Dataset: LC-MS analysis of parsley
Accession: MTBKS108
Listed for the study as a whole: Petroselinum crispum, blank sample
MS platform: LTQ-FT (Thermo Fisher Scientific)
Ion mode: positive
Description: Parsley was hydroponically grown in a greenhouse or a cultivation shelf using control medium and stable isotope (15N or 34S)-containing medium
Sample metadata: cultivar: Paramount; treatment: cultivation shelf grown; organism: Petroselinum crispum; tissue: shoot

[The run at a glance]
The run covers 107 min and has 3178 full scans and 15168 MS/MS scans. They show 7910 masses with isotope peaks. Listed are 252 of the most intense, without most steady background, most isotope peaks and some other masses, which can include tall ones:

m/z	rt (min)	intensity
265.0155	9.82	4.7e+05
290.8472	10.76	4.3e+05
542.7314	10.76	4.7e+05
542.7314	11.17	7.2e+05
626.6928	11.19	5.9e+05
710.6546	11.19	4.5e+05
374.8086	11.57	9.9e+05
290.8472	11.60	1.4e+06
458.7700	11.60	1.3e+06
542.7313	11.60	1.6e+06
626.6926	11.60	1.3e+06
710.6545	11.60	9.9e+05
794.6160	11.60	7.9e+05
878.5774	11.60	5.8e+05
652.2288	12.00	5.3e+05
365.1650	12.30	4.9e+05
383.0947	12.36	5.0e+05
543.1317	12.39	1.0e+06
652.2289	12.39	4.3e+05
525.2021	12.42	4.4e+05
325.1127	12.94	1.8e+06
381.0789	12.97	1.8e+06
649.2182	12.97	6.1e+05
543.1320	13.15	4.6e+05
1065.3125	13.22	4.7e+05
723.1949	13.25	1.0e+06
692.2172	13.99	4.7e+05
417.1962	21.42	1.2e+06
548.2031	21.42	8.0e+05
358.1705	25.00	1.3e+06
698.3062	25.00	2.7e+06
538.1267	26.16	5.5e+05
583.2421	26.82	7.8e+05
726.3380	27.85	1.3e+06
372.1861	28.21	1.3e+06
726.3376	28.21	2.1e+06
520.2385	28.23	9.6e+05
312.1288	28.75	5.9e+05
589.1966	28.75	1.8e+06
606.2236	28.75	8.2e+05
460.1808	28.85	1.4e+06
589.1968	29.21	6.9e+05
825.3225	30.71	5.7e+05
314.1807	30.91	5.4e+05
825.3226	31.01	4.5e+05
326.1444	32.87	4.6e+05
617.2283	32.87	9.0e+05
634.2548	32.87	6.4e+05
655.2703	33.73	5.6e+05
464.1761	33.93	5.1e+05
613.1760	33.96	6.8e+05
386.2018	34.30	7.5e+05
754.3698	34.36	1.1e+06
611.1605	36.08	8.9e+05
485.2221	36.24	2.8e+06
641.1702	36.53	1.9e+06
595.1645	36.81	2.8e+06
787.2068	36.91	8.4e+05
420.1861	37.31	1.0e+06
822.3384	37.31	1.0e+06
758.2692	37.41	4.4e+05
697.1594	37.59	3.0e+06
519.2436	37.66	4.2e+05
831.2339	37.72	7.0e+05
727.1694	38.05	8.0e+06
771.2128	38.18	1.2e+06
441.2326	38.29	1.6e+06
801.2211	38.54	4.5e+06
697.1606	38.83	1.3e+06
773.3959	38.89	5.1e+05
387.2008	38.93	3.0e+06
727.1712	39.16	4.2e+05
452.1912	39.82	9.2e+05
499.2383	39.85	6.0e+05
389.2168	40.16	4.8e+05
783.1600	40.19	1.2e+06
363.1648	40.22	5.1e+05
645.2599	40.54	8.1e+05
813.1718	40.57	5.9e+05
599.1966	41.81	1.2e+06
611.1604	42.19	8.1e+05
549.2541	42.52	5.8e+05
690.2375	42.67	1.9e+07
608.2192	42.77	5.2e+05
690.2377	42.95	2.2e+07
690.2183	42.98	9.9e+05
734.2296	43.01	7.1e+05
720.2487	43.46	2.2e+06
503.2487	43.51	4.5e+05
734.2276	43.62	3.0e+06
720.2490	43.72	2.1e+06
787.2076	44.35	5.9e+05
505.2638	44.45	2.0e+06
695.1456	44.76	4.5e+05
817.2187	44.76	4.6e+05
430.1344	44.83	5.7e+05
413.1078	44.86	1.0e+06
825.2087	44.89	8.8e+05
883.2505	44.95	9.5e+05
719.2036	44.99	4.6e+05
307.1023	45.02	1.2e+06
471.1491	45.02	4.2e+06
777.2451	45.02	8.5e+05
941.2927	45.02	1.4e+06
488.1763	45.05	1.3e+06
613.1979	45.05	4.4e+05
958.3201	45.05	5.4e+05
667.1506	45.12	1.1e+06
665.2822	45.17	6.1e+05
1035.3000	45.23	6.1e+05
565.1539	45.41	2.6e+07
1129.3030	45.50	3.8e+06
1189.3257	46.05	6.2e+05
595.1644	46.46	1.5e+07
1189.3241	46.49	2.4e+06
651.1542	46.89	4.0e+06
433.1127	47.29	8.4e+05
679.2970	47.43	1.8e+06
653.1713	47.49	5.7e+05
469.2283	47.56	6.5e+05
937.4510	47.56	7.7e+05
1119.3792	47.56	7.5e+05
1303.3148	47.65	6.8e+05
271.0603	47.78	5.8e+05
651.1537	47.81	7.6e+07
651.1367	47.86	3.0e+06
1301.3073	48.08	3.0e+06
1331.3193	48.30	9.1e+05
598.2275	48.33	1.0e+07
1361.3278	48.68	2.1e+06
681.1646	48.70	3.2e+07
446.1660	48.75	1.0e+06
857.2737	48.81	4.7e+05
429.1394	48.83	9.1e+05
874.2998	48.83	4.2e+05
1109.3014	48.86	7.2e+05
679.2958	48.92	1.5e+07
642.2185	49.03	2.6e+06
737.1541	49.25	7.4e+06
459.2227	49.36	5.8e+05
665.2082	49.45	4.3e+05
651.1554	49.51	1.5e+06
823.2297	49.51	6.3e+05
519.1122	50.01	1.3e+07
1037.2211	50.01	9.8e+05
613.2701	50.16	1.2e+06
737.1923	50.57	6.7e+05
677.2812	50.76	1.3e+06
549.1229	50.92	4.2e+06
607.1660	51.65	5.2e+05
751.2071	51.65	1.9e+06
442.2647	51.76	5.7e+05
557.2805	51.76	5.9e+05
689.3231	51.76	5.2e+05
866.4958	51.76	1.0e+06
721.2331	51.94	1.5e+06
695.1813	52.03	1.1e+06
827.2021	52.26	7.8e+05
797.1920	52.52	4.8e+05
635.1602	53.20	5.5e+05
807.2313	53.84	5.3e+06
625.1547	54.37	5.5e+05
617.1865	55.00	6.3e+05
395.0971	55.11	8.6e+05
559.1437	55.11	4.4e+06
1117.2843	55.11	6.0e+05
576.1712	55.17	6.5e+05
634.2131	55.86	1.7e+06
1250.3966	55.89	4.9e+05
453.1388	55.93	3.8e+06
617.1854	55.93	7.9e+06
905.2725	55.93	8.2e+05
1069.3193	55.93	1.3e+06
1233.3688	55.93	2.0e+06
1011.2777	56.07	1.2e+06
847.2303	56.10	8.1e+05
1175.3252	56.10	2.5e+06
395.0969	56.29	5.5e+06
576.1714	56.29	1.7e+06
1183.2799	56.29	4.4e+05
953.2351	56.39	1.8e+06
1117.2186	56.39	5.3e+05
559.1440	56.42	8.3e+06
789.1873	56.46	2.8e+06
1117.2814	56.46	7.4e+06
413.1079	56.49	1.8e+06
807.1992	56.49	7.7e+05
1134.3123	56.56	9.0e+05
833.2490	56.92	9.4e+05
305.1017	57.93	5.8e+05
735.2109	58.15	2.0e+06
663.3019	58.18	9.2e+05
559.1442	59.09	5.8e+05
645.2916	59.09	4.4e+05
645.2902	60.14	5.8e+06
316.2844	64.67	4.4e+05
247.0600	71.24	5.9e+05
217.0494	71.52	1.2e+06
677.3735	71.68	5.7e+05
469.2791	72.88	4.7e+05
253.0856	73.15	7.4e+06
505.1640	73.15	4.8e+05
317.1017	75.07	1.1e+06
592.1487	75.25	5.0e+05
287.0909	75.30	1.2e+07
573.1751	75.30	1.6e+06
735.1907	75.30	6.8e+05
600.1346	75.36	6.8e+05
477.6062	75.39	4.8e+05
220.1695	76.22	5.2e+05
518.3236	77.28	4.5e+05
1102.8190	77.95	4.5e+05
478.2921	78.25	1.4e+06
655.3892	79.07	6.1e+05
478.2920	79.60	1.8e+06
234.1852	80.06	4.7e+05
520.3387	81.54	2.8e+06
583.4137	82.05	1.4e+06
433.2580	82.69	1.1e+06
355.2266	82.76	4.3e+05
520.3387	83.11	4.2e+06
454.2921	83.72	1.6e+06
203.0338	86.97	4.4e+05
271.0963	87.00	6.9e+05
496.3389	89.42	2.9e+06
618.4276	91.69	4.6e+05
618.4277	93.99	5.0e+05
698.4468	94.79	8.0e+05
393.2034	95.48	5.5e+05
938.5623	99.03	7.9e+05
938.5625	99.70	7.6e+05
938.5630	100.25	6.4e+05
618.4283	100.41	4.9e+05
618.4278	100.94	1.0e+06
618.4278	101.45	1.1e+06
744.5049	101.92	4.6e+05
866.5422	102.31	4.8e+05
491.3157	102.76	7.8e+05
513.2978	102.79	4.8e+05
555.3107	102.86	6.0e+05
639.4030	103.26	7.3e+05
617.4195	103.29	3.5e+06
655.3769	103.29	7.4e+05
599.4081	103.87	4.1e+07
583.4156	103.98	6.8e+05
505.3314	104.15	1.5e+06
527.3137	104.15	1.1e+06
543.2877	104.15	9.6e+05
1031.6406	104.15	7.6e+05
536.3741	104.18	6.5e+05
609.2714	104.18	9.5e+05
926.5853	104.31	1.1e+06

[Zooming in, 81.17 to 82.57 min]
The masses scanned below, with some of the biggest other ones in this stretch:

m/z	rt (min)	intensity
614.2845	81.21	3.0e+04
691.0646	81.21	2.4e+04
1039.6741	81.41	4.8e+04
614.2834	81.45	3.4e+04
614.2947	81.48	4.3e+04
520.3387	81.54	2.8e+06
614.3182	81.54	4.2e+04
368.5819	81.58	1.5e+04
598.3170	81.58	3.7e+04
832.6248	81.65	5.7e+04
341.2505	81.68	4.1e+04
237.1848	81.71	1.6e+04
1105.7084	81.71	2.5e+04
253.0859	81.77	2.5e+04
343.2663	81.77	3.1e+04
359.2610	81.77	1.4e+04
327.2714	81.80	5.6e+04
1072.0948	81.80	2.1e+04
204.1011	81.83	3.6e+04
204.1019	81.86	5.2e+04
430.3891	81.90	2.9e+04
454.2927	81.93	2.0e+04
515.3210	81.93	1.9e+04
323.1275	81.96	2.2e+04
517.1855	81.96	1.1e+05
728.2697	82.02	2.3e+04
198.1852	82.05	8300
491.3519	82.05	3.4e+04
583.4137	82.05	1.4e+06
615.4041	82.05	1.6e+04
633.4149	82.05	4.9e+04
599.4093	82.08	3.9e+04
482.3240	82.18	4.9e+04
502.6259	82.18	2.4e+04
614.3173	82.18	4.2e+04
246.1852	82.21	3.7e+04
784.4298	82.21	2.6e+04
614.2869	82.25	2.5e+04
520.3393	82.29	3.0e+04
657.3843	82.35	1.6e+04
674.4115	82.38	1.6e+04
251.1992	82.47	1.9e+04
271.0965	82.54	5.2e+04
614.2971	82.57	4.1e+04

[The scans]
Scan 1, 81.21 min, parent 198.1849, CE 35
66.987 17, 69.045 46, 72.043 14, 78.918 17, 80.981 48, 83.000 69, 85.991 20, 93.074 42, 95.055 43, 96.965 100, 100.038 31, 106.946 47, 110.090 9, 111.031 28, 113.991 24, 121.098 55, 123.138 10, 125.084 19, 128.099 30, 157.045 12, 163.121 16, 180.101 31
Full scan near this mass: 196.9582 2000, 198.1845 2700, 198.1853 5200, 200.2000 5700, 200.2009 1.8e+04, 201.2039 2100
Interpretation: Best ion formula, uncertain: C12H24NO+. Much of the strong signal is not assigned to this ion.

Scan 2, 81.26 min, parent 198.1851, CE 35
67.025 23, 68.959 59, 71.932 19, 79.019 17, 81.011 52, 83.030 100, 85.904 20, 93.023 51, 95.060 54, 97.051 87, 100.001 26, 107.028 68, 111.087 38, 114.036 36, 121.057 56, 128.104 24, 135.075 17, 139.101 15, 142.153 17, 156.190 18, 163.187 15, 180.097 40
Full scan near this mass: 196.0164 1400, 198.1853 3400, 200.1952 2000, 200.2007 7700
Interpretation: Best ion formula, uncertain: C12H24NO+. Much of the strong signal is not assigned to this ion.

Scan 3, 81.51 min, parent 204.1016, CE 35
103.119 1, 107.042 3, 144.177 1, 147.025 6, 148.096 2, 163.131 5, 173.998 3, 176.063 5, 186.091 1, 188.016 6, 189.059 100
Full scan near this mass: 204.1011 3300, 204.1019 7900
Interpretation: Best ion formula, uncertain: C12H14NO2+. A better scan would help confirm this. Much of the strong signal is not assigned to this ion.

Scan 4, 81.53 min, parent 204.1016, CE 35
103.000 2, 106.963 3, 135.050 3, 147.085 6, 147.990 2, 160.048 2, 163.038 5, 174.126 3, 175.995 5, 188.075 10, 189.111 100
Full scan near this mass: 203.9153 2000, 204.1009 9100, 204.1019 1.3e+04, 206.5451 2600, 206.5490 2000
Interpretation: Best ion formula, uncertain: C12H14NO2+. A better scan would help confirm this. Much of the strong signal is not assigned to this ion.

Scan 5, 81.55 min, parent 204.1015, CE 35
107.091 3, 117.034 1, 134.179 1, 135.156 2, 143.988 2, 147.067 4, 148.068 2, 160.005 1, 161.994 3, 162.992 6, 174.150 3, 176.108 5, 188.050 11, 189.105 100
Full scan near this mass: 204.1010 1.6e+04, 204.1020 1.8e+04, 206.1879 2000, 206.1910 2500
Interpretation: Best ion formula, uncertain: C12H14NO2+. A better scan would help confirm this. Much of the strong signal is not assigned to this ion. The spectrum may be mixed.

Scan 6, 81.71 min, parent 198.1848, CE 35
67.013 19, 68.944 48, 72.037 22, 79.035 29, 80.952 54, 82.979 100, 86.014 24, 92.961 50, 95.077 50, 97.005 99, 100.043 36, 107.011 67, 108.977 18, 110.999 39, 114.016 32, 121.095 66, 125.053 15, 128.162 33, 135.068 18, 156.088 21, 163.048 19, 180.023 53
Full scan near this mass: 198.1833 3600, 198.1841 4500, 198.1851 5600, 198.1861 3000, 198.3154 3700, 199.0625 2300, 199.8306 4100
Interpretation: Best ion formula, uncertain: C12H24NO+. Much of the strong signal is not assigned to this ion. The spectrum may be mixed.

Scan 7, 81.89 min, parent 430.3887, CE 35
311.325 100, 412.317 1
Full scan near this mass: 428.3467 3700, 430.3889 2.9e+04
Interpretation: Best ion formula, uncertain: C25H52NO4+. A better scan would help confirm this. Much of the strong signal is not assigned to this ion.

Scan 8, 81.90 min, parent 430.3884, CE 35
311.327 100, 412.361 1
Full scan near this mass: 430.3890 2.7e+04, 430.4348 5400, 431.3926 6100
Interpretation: Best ion formula, uncertain: C25H52NO4+. A better scan would help confirm this. Much of the strong signal is not assigned to this ion.

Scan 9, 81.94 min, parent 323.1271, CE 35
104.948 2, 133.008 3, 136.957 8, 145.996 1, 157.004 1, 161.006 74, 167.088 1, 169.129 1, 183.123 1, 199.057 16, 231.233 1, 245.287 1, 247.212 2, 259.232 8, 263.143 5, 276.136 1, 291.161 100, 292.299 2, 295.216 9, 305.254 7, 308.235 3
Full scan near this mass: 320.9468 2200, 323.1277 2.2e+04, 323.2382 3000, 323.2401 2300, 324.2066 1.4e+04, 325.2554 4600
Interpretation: Best ion formula, uncertain: C20H19O4+. A better scan would help confirm this. Much of the strong signal is not assigned to this ion.

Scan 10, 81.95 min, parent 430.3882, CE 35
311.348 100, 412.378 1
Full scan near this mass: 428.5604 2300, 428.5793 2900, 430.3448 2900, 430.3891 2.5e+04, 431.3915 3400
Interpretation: Best ion formula, uncertain: C25H52NO4+. Much of the strong signal is not assigned to this ion.

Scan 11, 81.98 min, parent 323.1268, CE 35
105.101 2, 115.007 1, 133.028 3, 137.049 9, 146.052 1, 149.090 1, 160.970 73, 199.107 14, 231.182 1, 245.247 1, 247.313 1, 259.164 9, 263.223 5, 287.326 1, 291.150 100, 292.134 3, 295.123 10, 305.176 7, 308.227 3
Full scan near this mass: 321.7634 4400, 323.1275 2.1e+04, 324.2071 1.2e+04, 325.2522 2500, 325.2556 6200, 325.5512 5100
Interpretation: Best ion formula, uncertain: C20H19O4+. A better scan would help confirm this. Much of the strong signal is not assigned to this ion.

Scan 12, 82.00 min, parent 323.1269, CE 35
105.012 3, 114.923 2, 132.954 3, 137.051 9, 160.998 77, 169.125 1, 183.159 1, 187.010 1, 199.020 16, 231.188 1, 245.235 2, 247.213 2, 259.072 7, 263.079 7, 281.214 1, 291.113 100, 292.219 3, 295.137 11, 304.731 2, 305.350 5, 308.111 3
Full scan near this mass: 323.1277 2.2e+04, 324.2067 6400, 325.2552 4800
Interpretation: Best ion formula, uncertain: C20H19O4+. A better scan would help confirm this. Much of the strong signal is not assigned to this ion.

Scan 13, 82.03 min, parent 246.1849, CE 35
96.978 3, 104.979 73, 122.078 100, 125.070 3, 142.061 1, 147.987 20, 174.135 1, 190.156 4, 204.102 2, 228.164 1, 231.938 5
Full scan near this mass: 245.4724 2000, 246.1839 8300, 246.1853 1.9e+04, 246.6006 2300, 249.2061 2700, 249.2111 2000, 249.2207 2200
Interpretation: Best ion formula, uncertain: C16H24NO+. Much of the strong signal is not assigned to this ion.

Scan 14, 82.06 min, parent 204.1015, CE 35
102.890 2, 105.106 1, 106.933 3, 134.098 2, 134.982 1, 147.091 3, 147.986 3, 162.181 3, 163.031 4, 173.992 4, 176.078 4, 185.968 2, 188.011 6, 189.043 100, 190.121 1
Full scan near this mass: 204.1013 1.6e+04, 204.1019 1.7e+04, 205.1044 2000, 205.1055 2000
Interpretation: Ion formula C12H14NO2+; adduct and structure open. A better scan would help confirm this. Much of the strong signal is not assigned to this ion. The spectrum may be mixed.

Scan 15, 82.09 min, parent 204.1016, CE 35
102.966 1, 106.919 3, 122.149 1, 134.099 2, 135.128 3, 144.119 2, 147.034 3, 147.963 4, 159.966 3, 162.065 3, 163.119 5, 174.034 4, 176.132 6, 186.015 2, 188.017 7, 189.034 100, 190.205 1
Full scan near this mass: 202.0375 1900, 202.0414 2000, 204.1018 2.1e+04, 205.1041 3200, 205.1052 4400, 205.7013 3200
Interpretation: Ion formula C12H14NO2+; adduct and structure open. A better scan would help confirm this. Much of the strong signal is not assigned to this ion.

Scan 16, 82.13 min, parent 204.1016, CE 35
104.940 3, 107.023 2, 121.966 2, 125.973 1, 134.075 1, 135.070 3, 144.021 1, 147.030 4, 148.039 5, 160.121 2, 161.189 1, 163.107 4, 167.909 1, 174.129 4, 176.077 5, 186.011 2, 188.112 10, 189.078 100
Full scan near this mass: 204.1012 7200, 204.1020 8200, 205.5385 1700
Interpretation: Ion formula C12H14NO2+; adduct and structure open. Estimated probability 0.92.
Candidates for C12H13NO2 [M+H]+, with the chance of each:
- 7-(Dimethylamino)-4-methylcoumarin, Cc1cc(=O)oc2cc(N(C)C)ccc12 (12%)
- other (88%)
Assigned peaks:
- 148.039 C8H6NO2+
- 189.078 C11H11NO2+•

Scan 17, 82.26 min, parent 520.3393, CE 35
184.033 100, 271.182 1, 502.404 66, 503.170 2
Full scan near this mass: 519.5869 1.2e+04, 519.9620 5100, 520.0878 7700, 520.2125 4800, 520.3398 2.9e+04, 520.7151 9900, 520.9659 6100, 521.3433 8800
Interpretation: Best ion formula, uncertain: C26H51NO7P+. A better scan would help confirm this. Much of the strong signal is not assigned to this ion. The spectrum may be mixed.

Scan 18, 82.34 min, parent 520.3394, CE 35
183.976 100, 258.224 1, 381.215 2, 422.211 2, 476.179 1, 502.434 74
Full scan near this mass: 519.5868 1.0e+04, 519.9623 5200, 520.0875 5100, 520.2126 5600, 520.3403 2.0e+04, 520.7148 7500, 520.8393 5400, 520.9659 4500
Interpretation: Tentatively the lipid LPC 18:2 (C26H51NO7P, [M]+). Estimated probability 0.57. The spectrum may be mixed.

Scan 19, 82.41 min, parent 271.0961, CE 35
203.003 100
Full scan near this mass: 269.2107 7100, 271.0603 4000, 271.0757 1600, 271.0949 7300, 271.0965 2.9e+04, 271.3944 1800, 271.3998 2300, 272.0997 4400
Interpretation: Best ion formula, uncertain: C16H15O4+. A better scan would help confirm this. Much of the strong signal is not assigned to this ion.

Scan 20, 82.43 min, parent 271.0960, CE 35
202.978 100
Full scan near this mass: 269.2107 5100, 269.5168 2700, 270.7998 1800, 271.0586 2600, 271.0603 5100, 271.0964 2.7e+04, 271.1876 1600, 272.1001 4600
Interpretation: Best ion formula, uncertain: C16H15O4+. A better scan would help confirm this. Much of the strong signal is not assigned to this ion.

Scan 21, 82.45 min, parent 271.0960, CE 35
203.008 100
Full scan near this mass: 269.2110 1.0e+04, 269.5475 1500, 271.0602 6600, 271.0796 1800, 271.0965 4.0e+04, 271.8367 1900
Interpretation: Best ion formula, uncertain: C16H15O4+. A better scan would help confirm this. Much of the strong signal is not assigned to this ion.

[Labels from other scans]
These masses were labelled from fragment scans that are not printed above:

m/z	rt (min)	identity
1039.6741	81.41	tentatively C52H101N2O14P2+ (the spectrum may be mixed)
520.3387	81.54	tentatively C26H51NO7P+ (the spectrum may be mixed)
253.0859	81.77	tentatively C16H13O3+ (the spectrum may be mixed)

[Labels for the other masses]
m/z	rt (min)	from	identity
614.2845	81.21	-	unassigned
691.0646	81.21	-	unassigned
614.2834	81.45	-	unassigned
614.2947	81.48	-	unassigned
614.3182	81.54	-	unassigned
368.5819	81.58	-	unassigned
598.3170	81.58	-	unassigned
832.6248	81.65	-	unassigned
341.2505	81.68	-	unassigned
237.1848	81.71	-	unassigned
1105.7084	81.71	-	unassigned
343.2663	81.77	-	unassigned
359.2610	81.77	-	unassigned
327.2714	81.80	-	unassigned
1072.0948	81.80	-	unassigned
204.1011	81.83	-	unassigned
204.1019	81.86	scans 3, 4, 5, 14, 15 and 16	tentatively C12H14NO2+ (the spectrum may be mixed)
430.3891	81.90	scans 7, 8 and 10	tentatively C25H52NO4+ (the spectrum may be mixed)
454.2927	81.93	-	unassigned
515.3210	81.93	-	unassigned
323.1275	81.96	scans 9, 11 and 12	tentatively C20H19O4+ (the spectrum may be mixed)
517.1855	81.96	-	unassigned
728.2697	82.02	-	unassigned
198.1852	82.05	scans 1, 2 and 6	tentatively C12H24NO+ (the spectrum may be mixed)
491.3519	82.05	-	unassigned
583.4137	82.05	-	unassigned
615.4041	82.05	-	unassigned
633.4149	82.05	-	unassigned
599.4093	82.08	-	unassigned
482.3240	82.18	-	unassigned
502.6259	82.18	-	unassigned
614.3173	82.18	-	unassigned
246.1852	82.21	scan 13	tentatively C16H24NO+ (the spectrum may be mixed)
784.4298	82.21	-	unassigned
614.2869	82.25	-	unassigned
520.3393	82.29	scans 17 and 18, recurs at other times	tentatively LPC 18:2, C26H51NO7P [M]+ (the spectrum may be mixed) (perhaps background, or a peak's tail)
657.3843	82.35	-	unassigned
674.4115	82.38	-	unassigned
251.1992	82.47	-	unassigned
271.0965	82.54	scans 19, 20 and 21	tentatively C16H15O4+ (the spectrum may be mixed)
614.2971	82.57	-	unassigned